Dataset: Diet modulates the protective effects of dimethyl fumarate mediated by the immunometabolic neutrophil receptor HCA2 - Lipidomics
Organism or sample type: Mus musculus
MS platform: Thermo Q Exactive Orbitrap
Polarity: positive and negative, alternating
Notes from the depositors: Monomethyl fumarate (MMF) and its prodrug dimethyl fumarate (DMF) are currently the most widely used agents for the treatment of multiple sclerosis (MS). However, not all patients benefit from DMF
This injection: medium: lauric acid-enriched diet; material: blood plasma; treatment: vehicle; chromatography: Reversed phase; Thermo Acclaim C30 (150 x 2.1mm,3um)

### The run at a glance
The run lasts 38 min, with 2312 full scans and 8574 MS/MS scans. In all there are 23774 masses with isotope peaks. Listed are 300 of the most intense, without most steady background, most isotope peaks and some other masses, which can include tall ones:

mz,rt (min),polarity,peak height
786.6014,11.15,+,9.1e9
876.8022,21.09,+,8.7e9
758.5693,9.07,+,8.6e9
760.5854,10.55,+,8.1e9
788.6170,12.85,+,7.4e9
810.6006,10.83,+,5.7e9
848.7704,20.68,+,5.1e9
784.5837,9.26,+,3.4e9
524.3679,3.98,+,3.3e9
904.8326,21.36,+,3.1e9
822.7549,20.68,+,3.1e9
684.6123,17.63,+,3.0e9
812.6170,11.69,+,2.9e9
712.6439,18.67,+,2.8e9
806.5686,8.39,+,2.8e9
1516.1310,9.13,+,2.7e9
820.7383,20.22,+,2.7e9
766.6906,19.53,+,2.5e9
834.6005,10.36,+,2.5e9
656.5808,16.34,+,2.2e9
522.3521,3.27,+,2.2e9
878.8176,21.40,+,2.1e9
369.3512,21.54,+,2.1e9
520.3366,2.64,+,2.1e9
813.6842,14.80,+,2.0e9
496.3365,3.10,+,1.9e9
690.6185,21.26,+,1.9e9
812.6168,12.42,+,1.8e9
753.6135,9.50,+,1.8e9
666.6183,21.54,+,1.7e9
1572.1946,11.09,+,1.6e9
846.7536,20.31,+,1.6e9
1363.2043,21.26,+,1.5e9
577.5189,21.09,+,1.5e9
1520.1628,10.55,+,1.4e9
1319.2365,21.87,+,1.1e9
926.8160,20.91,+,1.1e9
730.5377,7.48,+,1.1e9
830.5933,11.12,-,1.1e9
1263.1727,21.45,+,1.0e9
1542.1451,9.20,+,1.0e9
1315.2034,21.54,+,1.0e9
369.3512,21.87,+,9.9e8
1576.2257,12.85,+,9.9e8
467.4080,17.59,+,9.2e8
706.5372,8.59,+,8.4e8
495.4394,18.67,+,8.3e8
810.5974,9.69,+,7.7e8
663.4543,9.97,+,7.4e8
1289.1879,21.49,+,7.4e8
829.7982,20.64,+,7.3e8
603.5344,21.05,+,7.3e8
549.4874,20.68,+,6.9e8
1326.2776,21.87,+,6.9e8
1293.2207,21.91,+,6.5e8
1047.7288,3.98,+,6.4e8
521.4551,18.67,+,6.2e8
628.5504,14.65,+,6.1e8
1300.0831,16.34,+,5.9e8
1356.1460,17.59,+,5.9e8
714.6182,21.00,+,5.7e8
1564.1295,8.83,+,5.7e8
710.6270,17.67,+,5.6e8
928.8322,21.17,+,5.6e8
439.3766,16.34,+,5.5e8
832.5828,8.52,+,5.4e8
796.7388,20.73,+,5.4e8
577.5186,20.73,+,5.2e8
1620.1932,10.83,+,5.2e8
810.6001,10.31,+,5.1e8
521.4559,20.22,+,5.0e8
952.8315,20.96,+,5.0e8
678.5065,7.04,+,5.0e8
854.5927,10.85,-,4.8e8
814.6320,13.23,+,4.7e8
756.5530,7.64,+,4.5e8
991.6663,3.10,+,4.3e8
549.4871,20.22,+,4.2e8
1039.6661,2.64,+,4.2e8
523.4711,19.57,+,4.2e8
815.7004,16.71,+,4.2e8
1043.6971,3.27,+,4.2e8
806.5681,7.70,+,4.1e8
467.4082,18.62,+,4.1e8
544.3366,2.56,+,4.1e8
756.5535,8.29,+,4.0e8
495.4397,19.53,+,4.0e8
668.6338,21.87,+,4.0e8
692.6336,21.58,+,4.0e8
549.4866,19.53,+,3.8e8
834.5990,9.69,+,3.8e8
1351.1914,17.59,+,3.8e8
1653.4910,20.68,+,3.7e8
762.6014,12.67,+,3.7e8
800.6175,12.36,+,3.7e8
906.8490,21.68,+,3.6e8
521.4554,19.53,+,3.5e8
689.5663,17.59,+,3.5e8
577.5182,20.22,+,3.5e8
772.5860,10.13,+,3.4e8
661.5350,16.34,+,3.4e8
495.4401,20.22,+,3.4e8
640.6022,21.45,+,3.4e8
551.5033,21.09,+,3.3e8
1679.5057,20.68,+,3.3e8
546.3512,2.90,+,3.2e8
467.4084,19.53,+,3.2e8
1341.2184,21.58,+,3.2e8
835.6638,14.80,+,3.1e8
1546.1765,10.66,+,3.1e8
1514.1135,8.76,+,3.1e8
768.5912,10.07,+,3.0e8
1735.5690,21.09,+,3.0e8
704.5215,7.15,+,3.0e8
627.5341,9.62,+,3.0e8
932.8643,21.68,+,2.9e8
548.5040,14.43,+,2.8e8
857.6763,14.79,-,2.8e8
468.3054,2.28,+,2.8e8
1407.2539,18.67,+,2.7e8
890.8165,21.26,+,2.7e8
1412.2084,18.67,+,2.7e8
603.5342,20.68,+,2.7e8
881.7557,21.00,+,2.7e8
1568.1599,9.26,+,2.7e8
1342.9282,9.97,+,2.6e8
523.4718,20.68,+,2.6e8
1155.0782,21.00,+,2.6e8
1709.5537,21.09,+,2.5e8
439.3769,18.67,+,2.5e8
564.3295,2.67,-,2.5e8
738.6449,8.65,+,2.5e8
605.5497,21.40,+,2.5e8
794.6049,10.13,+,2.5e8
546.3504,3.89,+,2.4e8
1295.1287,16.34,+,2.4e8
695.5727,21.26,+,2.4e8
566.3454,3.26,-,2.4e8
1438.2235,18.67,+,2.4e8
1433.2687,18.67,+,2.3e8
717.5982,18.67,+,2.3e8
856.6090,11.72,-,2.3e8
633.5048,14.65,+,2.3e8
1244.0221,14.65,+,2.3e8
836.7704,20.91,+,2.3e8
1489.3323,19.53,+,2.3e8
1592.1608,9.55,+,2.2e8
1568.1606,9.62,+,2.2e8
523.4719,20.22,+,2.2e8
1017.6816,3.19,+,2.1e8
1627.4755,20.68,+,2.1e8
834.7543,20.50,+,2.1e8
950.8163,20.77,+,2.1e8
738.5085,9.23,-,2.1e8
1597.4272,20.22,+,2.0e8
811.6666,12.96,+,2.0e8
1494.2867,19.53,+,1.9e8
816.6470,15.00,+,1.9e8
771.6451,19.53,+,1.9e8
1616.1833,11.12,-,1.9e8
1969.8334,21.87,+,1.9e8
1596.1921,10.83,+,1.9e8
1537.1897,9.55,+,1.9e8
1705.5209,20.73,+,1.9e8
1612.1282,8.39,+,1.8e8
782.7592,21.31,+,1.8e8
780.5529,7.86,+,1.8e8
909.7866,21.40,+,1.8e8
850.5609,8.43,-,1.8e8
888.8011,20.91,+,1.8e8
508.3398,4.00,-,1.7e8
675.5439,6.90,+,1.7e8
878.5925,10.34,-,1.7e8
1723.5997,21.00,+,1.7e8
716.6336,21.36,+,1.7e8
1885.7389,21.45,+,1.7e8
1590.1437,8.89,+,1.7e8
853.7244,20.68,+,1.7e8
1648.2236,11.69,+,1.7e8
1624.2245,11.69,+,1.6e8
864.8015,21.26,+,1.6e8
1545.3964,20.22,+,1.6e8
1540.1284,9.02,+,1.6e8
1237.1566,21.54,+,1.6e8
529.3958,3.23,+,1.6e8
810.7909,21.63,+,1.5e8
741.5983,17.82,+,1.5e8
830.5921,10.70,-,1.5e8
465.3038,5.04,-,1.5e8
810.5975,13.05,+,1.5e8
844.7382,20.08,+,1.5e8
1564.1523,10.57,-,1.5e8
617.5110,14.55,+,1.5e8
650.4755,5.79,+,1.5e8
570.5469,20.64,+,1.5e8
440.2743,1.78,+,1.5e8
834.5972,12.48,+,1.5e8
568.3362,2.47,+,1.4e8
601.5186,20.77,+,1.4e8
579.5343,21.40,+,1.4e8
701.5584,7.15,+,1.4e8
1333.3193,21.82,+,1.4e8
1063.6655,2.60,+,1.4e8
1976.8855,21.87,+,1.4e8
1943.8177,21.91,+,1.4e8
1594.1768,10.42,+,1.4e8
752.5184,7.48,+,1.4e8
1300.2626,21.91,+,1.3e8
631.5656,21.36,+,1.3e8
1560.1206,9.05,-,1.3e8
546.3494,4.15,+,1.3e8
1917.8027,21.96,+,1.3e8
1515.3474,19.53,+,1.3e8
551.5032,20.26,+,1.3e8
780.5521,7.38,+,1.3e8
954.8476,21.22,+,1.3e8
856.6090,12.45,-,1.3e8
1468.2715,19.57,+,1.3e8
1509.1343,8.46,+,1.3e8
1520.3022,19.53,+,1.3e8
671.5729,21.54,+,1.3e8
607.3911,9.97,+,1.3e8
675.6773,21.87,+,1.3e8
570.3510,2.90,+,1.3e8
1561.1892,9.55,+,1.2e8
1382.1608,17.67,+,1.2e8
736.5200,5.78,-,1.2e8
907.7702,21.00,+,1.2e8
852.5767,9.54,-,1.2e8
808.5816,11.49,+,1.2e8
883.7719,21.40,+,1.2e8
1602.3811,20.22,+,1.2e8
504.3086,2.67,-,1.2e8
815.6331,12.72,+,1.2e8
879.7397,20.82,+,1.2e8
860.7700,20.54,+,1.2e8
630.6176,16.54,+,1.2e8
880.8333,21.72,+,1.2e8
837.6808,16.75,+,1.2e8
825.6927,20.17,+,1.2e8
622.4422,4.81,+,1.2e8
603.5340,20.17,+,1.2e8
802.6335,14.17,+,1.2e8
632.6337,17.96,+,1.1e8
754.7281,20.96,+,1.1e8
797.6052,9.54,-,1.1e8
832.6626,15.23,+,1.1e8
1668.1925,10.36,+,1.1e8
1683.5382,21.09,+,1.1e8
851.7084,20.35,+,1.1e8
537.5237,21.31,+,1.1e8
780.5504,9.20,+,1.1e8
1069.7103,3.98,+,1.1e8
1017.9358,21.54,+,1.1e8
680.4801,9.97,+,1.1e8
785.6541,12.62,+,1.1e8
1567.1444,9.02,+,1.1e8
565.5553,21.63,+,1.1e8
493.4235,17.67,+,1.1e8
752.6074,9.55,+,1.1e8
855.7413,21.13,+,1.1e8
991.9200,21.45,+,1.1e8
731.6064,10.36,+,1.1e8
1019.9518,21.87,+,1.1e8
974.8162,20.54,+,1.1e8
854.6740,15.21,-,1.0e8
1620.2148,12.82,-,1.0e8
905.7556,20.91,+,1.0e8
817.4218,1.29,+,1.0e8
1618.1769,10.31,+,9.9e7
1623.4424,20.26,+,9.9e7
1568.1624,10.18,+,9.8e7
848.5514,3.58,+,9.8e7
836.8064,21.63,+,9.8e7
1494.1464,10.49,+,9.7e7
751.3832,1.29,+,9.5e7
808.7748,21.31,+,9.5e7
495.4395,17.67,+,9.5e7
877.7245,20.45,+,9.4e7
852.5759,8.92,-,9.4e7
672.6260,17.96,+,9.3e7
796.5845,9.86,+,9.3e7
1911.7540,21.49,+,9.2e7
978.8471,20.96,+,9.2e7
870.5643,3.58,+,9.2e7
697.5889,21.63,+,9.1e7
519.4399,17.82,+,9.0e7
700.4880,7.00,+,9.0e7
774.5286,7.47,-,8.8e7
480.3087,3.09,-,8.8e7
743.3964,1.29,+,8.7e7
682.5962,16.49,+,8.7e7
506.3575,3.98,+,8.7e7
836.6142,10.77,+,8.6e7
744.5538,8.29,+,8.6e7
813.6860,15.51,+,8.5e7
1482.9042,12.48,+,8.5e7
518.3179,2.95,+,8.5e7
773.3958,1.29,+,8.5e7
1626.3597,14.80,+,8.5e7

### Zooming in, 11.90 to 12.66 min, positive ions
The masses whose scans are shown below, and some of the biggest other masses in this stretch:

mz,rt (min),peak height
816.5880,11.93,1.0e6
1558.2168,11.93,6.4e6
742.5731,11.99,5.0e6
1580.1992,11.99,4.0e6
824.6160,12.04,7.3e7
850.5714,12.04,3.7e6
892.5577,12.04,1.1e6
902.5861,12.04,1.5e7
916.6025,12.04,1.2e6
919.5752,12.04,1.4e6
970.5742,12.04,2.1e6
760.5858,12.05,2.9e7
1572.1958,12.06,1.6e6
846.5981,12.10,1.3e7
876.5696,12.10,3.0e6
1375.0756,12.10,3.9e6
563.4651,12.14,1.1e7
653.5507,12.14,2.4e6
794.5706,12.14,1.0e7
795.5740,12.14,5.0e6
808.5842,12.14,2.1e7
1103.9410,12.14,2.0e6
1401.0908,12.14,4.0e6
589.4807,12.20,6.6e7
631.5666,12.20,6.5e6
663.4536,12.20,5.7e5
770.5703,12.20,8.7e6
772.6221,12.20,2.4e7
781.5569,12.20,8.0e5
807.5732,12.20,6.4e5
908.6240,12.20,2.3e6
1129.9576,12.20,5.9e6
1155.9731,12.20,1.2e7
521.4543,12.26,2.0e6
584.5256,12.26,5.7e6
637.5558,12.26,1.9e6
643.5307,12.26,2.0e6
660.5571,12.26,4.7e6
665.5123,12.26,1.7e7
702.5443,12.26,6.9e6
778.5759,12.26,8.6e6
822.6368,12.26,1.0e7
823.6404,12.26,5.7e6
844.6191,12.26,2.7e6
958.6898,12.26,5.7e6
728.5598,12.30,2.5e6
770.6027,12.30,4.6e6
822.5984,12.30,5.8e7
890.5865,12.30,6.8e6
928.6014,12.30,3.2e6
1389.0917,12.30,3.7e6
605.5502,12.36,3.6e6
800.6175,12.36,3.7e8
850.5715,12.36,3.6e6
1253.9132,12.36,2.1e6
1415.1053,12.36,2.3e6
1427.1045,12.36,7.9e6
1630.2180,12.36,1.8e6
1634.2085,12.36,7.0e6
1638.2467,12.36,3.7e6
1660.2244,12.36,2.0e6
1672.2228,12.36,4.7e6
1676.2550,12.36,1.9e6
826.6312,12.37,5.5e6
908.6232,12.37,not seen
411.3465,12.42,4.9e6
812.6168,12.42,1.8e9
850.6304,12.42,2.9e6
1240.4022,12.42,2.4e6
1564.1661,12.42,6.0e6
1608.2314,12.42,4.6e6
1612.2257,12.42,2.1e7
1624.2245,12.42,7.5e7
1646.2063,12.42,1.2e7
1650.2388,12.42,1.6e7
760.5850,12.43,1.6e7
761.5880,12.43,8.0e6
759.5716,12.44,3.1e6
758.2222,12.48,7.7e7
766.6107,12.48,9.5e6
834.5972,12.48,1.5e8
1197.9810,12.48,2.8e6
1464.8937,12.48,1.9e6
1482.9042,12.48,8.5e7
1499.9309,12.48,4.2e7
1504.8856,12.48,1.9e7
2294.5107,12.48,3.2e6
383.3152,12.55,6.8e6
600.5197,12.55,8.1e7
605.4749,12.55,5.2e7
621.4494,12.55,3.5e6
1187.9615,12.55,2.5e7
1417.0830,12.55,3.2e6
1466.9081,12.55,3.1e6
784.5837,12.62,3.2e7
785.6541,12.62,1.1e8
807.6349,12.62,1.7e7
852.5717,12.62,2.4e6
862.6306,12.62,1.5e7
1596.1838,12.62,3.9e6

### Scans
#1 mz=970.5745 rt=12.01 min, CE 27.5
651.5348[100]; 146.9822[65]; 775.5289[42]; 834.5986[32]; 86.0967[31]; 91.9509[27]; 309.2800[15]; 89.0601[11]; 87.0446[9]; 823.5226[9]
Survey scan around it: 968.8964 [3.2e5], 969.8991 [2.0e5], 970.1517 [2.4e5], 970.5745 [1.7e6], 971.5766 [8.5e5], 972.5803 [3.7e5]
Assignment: By mass alone: 89.0601 C4H9O2+, 87.0446 C4H7O2+, 86.0967 C5H12N+.

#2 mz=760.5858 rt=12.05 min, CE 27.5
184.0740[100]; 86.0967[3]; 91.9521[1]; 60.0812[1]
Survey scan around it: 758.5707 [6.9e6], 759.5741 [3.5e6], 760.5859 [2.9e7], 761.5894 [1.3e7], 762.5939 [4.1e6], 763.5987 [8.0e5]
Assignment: Ion C42H83NO8P+, likely [M+H]+ of C42H82NO8P; structure open. Estimated probability 0.90. Likely class: Glycerophospholipids.

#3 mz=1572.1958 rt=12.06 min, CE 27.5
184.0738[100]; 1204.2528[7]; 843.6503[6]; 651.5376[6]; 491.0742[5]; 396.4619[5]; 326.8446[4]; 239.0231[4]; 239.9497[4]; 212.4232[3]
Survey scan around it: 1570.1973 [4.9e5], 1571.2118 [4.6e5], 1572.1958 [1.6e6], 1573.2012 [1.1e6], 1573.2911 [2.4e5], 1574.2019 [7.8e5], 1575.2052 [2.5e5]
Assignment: [2M+H]+ of PC 36:2, C44H84NO8P. Another ion of the same compound would help confirm this. Estimated probability 0.90.

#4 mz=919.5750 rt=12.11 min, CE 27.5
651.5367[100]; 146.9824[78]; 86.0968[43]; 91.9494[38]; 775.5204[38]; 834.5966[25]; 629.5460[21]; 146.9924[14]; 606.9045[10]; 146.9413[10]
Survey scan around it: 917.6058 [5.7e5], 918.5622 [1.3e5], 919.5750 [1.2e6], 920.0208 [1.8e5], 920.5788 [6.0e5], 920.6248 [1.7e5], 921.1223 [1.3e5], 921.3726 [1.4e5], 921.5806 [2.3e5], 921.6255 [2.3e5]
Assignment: By mass alone: 86.0968 C5H12N+.

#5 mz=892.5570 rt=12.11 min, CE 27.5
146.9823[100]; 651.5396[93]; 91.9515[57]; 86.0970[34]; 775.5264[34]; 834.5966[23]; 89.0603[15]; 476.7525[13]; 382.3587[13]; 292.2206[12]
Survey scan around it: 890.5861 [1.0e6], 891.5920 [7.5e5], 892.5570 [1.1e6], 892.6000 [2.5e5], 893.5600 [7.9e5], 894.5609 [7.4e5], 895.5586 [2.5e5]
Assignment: By mass alone: 89.0603 C4H9O2+, 86.0970 C5H12N+.

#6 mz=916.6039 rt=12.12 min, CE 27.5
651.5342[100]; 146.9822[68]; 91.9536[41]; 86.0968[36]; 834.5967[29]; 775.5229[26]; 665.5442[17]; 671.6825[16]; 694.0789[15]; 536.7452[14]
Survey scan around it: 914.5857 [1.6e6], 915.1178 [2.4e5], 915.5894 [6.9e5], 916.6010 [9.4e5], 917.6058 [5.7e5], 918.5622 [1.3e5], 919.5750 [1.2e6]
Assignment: By mass alone: 86.0968 C5H12N+.

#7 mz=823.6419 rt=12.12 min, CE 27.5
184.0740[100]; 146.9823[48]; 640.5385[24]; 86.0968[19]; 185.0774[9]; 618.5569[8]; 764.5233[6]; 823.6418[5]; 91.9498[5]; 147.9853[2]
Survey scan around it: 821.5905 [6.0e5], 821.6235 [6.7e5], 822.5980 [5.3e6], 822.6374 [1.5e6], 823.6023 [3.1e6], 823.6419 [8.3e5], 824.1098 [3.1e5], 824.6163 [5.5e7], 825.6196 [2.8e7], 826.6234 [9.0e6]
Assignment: Tentatively the lipid PC O-40:5 (C48H88NO7P, [M+H]+). What was isolated is the M+1 isotope of that ion. Estimated probability 0.68. The spectrum may be mixed.

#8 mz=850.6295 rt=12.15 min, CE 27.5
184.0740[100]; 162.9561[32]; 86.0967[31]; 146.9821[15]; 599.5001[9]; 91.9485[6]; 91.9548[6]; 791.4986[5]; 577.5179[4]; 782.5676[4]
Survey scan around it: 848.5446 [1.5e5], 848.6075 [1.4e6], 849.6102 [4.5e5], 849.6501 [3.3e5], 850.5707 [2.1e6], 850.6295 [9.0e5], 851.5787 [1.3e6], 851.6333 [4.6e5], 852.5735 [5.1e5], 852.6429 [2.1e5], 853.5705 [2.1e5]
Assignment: Assigned ions: 577.5179 C37H69O4+, 184.0740 C5H15NO4P+, 86.0967 C5H12N+. Best ion formula, uncertain: C49H89NO8P+. The spectrum may be mixed.

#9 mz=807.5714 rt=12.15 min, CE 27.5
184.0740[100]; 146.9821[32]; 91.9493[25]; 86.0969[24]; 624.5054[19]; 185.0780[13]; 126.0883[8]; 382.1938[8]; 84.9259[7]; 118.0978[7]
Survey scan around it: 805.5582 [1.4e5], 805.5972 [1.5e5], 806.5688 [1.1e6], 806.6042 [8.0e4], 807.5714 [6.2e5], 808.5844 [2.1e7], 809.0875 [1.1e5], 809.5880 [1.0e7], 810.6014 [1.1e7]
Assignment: Tentatively the lipid PC 38:6 (C46H80NO8P, [M+H]+). What was isolated is the M+1 isotope of that ion. Estimated probability 0.69.

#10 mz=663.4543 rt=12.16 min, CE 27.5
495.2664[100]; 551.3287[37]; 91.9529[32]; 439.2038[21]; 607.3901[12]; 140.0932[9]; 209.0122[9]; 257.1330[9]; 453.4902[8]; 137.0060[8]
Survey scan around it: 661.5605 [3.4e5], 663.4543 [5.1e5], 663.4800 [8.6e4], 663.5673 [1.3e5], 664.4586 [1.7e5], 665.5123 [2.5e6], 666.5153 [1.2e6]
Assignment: Peaks explained: 607.3901 C38H56O4P+, 551.3287 C34H48O4P+, 495.2664 C30H40O4P+, 439.2038 C26H32O4P+. Likely Tris(2,4-di-tert-butylphenyl)phosphate, CC(C)(C)c1ccc(OP(=O)(Oc2ccc(C(C)(C)C)cc2C(C)(C)C)Oc2ccc(C(C)(C)C)cc2C(C)(C)C)c(C(C)(C)C)c1 or a close isomer (C42H63O4P, [M+H]+). Estimated probability 0.84.
Possible structures for C42H63O4P [M+H]+ (probability): Tris(2,4-di-tert-butylphenyl)phosphate, CC(C)(C)c1ccc(OP(=O)(Oc2ccc(C(C)(C)C)cc2C(C)(C)C)Oc2ccc(C(C)(C)C)cc2C(C)(C)C)c(C(C)(C)C)c1: 37% | tris(3,5-ditert-butylphenyl) phosphate, CC(C)(C)c1cc(OP(=O)(Oc2cc(C(C)(C)C)cc(C(C)(C)C)c2)Oc2cc(C(C)(C)C)cc(C(C)(C)C)c2)cc(C(C)(C)C)c1: 4% | not listed: 59%

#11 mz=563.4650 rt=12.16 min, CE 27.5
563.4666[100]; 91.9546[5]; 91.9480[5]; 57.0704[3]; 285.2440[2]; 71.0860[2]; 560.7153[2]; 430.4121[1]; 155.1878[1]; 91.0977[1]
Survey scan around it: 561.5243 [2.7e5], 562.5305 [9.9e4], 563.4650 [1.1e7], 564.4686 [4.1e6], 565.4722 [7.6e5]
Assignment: By mass alone: 71.0860 C5H11+, 57.0704 C4H9+.

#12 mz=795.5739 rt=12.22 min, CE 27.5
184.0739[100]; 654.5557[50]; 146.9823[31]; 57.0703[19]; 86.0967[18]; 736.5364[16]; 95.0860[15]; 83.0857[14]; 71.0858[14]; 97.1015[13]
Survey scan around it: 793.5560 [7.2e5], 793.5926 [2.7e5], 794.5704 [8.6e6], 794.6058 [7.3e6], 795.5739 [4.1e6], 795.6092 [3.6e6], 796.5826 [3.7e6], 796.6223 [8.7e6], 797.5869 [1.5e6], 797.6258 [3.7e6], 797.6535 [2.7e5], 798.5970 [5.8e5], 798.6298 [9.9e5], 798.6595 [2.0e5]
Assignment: Best ion formula, uncertain: C45H81NO8P+. What was isolated is the M+1 isotope of that ion. Estimated probability 0.81.

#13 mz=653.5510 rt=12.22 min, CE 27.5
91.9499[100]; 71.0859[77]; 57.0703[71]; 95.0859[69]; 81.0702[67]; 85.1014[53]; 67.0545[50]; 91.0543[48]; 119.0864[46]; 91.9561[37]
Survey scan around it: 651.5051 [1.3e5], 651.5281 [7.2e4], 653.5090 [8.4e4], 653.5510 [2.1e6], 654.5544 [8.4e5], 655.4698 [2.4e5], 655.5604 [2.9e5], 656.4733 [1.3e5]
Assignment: Fragment formulas: 95.0859 C7H11+, 81.0702 C6H9+, 71.0859 C5H11+, 57.0703 C4H9+. The ion is C43H73O4+. Estimated probability 0.91. Likely class: Glycerolipids.

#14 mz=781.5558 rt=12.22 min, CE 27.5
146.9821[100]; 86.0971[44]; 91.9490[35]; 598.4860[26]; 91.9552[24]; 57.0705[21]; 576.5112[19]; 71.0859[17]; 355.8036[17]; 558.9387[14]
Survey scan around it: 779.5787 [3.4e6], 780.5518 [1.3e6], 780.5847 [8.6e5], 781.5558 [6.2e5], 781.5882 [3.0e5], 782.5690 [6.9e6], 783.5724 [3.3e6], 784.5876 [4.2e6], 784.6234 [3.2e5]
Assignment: Tentatively the lipid PC 34:2 (C42H80NO8P, [M+Na]+). What was isolated is the M+1 isotope of that ion. Estimated probability 0.61.

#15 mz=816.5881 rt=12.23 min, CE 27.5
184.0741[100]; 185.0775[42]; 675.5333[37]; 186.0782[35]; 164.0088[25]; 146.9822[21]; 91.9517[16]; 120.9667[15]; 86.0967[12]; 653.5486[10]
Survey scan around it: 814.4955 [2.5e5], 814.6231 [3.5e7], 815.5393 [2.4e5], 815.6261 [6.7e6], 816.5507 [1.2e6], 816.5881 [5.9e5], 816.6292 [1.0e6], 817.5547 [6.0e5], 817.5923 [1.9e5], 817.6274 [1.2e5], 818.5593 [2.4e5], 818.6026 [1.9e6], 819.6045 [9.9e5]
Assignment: The ion is C46H84NNaO7P+. Estimated probability 0.93. Likely class: Glycerophospholipids. Another ion of the same compound would help confirm this.

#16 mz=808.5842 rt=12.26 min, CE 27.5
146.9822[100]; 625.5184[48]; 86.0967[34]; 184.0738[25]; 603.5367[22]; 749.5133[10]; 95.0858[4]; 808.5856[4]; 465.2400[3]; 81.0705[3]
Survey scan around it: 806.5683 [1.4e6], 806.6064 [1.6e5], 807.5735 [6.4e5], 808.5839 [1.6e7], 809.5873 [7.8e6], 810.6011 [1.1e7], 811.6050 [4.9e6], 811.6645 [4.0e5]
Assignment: Assigned product ions: 749.5133 C41H75NaO8P+, 146.9822 C2H5NaO4P+, 95.0858 C7H11+, 86.0967 C5H12N+. Ion C44H84NNaO8P+, likely [M+Na]+ of C44H84NO8P; structure open. Estimated probability 0.72. Likely class: Glycerophospholipids.

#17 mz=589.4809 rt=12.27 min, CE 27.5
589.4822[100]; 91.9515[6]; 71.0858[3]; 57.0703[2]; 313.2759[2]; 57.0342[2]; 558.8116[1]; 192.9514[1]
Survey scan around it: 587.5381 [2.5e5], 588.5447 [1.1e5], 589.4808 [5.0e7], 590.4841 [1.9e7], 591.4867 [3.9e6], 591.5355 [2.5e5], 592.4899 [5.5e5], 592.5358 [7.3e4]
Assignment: By mass alone: 71.0858 C5H11+, 57.0703 C4H9+, 57.0342 C3H5O+.

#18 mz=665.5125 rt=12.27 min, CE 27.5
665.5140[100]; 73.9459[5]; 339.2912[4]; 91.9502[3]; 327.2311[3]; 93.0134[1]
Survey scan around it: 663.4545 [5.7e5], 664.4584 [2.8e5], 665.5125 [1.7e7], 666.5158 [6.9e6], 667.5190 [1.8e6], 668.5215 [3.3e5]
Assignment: Best ion formula, uncertain: C41H70NaO5+. Another ion of the same compound would help confirm this.

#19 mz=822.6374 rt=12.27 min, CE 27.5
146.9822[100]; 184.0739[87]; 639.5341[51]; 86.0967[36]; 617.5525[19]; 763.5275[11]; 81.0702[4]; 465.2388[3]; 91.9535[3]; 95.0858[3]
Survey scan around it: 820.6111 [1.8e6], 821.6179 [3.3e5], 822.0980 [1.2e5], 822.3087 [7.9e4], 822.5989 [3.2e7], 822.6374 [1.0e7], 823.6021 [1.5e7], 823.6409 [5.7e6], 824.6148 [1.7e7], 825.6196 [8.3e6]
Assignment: The ion is C48H89NO7P+. Estimated probability 0.98. Likely class: Glycerophospholipids. A better scan would help confirm this. The spectrum may be mixed.

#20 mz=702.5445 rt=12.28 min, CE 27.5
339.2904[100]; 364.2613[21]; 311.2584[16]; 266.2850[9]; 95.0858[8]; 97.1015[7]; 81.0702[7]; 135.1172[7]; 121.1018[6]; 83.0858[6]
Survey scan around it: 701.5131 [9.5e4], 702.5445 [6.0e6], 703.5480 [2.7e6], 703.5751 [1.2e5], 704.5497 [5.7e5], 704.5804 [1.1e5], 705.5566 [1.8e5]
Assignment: Assigned product ions: 364.2613 C18H39NO4P+, 339.2904 C21H39O3+, 311.2584 C19H35O3+, 266.2850 C18H36N+. Ion C39H77NO7P+, likely [M+H]+ of C39H76NO7P; structure open. Estimated probability 0.97. Likely class: Glycerophospholipids.

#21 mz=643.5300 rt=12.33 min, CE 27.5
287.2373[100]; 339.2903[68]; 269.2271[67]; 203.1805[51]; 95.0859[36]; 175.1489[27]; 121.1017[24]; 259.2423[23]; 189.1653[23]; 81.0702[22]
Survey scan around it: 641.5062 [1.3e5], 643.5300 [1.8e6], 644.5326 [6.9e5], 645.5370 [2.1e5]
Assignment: Comes out with scan 18, and the two masses fit one molecule, C41H70O5, as [M+Na]+ there and [M+H]+ here. The ion is then C41H71O5+.

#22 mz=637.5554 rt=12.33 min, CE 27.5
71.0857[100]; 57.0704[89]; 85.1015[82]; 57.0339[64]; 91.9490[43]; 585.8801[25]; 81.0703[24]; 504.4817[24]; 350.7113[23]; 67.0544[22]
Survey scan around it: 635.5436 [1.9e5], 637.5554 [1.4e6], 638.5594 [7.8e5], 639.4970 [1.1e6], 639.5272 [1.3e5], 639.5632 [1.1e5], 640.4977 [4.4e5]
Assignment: Formula candidates: C43H73O3+ 0.53. Top candidate: [M+H]+ of C43H72O3. If C43H73O3+: fragments: 71.0857 C5H11+, 57.0704 C4H9+.

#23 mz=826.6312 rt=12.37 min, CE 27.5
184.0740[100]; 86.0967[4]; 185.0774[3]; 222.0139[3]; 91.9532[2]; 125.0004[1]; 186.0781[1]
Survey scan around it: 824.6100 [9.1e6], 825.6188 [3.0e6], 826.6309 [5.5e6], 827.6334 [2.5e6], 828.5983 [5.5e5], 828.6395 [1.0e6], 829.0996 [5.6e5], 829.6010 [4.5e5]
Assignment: Fragments: 184.0740 C5H15NO4P+, 86.0967 C5H12N+. Best ion formula, uncertain: C47H89NO8P+. Estimated probability 0.87. Likely class: Glycerophospholipids.

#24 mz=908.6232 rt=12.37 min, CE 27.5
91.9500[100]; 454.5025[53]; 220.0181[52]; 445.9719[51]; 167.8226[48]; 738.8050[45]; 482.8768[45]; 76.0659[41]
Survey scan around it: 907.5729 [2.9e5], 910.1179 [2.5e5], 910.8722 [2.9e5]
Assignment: Best ion formula, uncertain: C47H91NO13P+. Some main peaks are unassigned, so the spectrum may be mixed.

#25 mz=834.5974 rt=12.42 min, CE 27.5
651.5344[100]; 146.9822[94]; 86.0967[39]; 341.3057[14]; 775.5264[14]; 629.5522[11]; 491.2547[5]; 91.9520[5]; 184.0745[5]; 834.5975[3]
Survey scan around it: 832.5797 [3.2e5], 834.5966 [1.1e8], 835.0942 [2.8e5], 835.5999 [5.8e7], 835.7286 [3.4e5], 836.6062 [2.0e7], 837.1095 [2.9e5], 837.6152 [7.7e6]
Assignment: Assigned product ions: 775.5264 C43H77NaO8P+, 341.3057 C21H41O3+, 146.9822 C2H5NaO4P+, 86.0967 C5H12N+. The ion is C46H86NNaO8P+. Estimated probability 0.90. Likely class: Glycerophospholipids.

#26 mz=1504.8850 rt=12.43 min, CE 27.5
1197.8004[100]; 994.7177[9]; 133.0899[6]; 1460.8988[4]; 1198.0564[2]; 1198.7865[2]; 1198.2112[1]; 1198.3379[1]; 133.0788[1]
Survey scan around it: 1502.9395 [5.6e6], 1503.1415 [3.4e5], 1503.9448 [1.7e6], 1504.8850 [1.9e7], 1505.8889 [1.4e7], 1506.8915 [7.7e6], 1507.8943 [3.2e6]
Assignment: Ion C73H131N3NaO27+, likely [M+Na]+ of C73H131N3O27; structure open. Another ion of the same compound would help confirm this. Estimated probability 0.70.

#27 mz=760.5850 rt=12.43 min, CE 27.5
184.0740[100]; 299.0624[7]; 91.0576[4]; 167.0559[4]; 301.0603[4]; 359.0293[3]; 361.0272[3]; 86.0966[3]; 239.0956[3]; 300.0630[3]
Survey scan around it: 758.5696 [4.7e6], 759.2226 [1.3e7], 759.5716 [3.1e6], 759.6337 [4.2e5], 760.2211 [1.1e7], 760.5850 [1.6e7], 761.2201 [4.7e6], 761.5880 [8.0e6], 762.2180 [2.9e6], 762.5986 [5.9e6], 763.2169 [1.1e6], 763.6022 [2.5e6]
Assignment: Lipid: PC 34:1 (C42H82NO8P, [M+H]+).

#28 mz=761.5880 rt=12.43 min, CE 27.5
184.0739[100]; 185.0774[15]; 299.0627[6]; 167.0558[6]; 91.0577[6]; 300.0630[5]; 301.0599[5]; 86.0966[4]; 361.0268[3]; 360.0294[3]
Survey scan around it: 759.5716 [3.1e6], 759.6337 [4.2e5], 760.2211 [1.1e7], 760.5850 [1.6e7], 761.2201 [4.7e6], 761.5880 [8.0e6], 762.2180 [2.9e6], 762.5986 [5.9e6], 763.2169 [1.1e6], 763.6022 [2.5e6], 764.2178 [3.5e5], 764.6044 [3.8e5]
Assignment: Likely the lipid PC 34:1 (C42H82NO8P, [M+H]+). What was isolated is the M+1 isotope of that ion. Estimated probability 0.87.

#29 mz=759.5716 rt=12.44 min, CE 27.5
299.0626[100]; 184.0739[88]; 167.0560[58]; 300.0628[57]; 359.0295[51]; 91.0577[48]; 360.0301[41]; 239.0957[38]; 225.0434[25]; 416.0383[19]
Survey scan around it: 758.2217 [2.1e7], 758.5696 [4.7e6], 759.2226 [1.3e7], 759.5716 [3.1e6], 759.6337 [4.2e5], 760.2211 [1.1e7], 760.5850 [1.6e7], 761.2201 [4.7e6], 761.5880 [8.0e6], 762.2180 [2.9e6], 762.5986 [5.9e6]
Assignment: Likely siloxane background ion. Estimated probability 0.95. The spectrum may be mixed.

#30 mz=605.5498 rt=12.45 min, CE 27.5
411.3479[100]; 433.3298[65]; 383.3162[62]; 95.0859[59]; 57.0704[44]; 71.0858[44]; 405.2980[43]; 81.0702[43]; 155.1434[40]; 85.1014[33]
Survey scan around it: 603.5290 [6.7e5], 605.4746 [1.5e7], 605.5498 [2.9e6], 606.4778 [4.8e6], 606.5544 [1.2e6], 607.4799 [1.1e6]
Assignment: Assigned ions: 411.3479 C25H47O4+, 383.3162 C23H43O4+, 95.0859 C7H11+, 81.0702 C6H9+, 71.0858 C5H11+, 57.0704 C4H9+. Best ion formula, uncertain: C39H73O4+. The spectrum may be mixed.

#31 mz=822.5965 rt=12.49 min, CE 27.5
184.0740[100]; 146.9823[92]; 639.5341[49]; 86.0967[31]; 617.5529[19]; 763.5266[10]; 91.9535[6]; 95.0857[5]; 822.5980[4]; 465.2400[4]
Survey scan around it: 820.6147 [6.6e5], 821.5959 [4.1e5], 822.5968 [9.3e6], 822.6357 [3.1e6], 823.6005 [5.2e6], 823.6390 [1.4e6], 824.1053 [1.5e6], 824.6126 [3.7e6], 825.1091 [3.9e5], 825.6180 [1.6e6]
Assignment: The ion is C45H86NNaO8P+. Estimated probability 0.98. Likely class: Glycerophospholipids. Another ion of the same compound would help confirm this.

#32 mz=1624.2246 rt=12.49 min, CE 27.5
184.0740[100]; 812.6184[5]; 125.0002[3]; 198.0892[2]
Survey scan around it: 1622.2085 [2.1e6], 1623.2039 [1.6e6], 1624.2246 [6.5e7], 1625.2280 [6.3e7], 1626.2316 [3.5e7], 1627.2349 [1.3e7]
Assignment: Likely the lipid PC 38:3 (C46H86NO8P, [2M+H]+). Another ion of the same compound would help confirm this. Estimated probability 0.89.

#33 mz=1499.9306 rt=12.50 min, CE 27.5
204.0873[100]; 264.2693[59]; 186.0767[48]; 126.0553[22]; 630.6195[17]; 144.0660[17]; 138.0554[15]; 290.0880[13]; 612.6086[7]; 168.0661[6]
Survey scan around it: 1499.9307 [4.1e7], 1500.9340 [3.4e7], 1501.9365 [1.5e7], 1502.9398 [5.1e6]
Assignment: Appears at about the same time as scan 26, and together they fit one molecule, C73H131N3O27, as [M+Na]+ there and [M+NH4]+ here. That would make the ion C73H135N4O27+.

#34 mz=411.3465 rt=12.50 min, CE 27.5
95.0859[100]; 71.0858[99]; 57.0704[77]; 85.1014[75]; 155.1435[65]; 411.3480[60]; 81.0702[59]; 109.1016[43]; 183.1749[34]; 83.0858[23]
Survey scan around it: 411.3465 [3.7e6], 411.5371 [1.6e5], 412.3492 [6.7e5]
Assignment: Fragments: 155.1435 C10H19O+, 95.0859 C7H11+, 85.1014 C6H13+, 81.0702 C6H9+, 71.0858 C5H11+, 57.0704 C4H9+. Best ion formula, uncertain: C25H47O4+.

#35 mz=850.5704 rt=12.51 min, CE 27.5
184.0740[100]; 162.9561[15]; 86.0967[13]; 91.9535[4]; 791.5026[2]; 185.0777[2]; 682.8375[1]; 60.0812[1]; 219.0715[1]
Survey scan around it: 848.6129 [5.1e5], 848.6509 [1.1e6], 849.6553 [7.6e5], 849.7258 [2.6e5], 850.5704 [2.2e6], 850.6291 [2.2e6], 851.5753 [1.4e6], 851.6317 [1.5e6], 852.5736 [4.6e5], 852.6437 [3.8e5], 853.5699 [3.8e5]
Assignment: Elutes with scan 32, and the two masses fit one molecule, C46H86NO8P, as [2M+H]+ there and [M+K]+ here. Likely the lipid PC 38:3 (C46H86NO8P, [M+K]+). Another ion of the same compound would help confirm this. Estimated probability 0.84.

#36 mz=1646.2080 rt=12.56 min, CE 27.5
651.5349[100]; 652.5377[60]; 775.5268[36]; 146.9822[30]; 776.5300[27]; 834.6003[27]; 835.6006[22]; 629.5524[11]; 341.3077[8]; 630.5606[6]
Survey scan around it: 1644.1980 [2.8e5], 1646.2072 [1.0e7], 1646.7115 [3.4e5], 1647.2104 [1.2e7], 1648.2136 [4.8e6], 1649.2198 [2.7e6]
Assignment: Comes out with scan 32, and together they fit one molecule, C46H86NO8P, as [2M+H]+ there and [2M+Na]+ here. That would make the ion C92H172N2NaO16P2+.

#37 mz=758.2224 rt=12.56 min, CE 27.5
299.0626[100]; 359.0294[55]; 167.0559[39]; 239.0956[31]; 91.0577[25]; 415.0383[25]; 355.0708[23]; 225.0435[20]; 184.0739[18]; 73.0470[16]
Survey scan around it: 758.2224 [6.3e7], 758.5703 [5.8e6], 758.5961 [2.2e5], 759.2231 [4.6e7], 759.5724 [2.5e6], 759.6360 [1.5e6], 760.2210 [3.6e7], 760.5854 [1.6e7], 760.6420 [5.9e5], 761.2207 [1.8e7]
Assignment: Likely siloxane background ion. Estimated probability 0.95.

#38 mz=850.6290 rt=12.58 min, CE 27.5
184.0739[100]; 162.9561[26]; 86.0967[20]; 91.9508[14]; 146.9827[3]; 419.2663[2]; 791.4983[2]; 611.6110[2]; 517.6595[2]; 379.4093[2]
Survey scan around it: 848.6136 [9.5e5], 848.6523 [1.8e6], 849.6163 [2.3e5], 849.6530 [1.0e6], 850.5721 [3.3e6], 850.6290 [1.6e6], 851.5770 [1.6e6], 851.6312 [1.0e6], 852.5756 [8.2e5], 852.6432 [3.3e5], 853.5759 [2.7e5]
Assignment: Assigned product ions: 184.0739 C5H15NO4P+, 86.0967 C5H12N+. Best ion formula, uncertain: C49H89NO8P+. The spectrum may be mixed.

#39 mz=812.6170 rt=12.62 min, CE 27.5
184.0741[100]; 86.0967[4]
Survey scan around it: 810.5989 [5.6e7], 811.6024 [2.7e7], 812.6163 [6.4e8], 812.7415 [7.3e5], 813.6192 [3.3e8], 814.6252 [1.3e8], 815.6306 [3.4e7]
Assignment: Appears at about the same time as scan 32, and the two masses fit one molecule, C46H86NO8P, as [2M+H]+ there and [M+H]+ here. The ion is then C46H87NO8P+.

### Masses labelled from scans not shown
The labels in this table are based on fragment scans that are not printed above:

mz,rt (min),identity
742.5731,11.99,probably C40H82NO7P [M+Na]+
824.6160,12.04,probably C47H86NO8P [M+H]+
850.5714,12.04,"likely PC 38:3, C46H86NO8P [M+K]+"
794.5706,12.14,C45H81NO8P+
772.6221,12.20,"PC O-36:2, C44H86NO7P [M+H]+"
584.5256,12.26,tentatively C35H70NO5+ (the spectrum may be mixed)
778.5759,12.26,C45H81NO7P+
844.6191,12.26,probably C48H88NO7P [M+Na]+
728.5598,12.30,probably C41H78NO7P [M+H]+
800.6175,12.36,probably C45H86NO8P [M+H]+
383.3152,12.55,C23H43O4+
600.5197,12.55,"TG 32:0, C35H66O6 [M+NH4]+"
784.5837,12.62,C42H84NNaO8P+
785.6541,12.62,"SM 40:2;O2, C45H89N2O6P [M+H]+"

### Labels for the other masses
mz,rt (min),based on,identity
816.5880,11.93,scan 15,probably C46H84NNaO7P+
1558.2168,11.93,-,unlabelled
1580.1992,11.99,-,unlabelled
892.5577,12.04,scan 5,unlabelled
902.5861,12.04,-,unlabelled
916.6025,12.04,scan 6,unlabelled
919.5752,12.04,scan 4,unlabelled
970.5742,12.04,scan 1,unlabelled
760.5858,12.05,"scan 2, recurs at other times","probably C42H82NO8P [M+H]+ (perhaps background, or a peak's tail)"
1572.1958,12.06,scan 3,"likely PC 36:2, C44H84NO8P [2M+H]+"
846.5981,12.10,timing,probably [M+Na]+ of the molecule that gives 824.6160 (C47H86NO8P)
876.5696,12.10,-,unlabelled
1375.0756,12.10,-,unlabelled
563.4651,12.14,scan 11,unlabelled
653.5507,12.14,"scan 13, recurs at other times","C43H73O4+ (perhaps background, or a peak's tail)"
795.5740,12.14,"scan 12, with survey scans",probably an isotope peak of 794.5706
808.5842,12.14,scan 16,probably C44H84NO8P [M+Na]+
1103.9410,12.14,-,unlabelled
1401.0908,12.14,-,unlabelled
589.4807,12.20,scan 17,unlabelled
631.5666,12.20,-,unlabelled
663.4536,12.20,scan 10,"likely Tris(2,4-di-tert-butylphenyl)phosphate or an isomer, C42H63O4P [M+H]+, usually a lab contaminant"
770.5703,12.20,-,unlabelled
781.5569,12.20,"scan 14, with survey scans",probably an isotope peak of 780.5520
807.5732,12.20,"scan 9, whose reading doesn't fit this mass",unlabelled
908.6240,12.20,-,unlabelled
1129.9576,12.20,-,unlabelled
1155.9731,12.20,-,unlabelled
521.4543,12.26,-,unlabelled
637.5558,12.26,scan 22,unlabelled
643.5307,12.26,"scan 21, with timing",probably [M+H]+ of the molecule that gives 665.5123 (tentatively C41H70O5)
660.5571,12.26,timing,probably [M+NH4]+ of the molecule that gives 665.5123 (tentatively C41H70O5)
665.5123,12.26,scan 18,"tentatively C41H70NaO5+, which with 643.5307 and 660.5571 fits [M+Na]+ of C41H70O5"
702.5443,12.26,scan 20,probably C39H76NO7P [M+H]+
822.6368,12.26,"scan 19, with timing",probably [M+H]+ of the molecule that gives 844.6191 (C48H88NO7P)
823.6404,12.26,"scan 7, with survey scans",probably an isotope peak of 822.6368
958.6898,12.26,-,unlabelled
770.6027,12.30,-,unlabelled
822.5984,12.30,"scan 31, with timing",probably [M+Na]+ of the molecule that gives 800.6175 (C45H86NO8P)
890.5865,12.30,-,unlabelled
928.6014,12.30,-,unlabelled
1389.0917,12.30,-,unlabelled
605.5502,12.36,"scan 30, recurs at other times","tentatively C39H73O4+ (the spectrum may be mixed) (perhaps background, or a peak's tail)"
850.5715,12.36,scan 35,"likely PC 38:3, C46H86NO8P [M+K]+"
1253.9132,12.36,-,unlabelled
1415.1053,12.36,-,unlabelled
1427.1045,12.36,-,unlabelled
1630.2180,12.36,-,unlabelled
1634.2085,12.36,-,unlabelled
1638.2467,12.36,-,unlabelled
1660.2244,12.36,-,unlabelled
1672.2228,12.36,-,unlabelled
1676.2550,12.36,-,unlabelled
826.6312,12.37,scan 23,tentatively C47H89NO8P+
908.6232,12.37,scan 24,"tentatively C47H91NO13P+ (the spectrum may be mixed) (not in the survey scan, so doubtful)"
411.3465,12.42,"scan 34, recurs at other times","tentatively C25H47O4+ (perhaps background, or a peak's tail)"
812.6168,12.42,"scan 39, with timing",probably [M+H]+ of the molecule that gives 850.5715 (likely PC 38:3)
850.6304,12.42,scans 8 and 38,tentatively C49H89NO8P+ (the spectrum may be mixed)
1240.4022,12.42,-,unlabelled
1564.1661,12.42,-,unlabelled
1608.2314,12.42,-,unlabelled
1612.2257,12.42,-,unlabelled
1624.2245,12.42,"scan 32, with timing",probably [2M+H]+ of the molecule that gives 850.5715 (likely PC 38:3)
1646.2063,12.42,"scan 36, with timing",probably [2M+Na]+ of the molecule that gives 850.5715 (likely PC 38:3)
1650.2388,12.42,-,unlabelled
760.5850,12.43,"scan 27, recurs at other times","PC 34:1, C42H82NO8P [M+H]+ (perhaps background, or a peak's tail)"
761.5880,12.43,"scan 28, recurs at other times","perhaps an isotope peak of C42H83NO8P+ (perhaps background, or a peak's tail)"
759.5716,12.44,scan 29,probably a siloxane background ion
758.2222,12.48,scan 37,probably a siloxane background ion
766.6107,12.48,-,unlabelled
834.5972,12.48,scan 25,C46H86NNaO8P+
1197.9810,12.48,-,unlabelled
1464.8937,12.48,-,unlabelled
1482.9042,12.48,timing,probably [M+H]+ of the molecule that gives 1504.8856 (C73H131N3O27)
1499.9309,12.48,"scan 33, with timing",probably [M+NH4]+ of the molecule that gives 1504.8856 (C73H131N3O27)
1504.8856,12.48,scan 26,probably C73H131N3O27 [M+Na]+
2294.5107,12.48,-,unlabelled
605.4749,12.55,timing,probably [M+Na]+ of the molecule that gives 600.5197 (TG 32:0)
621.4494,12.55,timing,probably [M+K]+ of the molecule that gives 600.5197 (TG 32:0)
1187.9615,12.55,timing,probably [2M+Na]+ of the molecule that gives 600.5197 (TG 32:0)
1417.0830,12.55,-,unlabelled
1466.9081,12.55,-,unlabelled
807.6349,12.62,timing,probably [M+Na]+ of the molecule that gives 785.6541 (SM 40:2;O2)
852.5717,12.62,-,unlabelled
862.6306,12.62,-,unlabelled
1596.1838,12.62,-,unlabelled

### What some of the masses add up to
- At 12.04 min, 2 masses probably come from one molecule, C47H86NO8P: 824.6160 [M+H]+ and 846.5981 [M+Na]+.
- At 12.26 min, 2 masses probably come from one molecule, C48H88NO7P: 844.6191 [M+Na]+ and 822.6368 [M+H]+.
- At 12.26 min, 3 masses probably come from one molecule, C41H70O5: 665.5123 [M+Na]+, 643.5307 [M+H]+ and 660.5571 [M+NH4]+.
- At 12.36 min, 4 masses probably come from one molecule, likely PC 38:3 (C46H86NO8P): 850.5715 [M+K]+, 812.6168 [M+H]+, 1624.2245 [2M+H]+ and 1646.2063 [2M+Na]+.
- At 12.36 min, 2 masses probably come from one molecule, C45H86NO8P: 800.6175 [M+H]+ and 822.5984 [M+Na]+.
- At 12.48 min, 3 masses probably come from one molecule, C73H131N3O27: 1504.8856 [M+Na]+, 1482.9042 [M+H]+ and 1499.9309 [M+NH4]+.
- At 12.55 min, 4 masses probably come from one molecule, TG 32:0 (C35H66O6): 600.5197 [M+NH4]+, 605.4749 [M+Na]+, 621.4494 [M+K]+ and 1187.9615 [2M+Na]+.
- At 12.62 min, 2 masses probably come from one molecule, SM 40:2;O2 (C45H89N2O6P): 785.6541 [M+H]+ and 807.6349 [M+Na]+.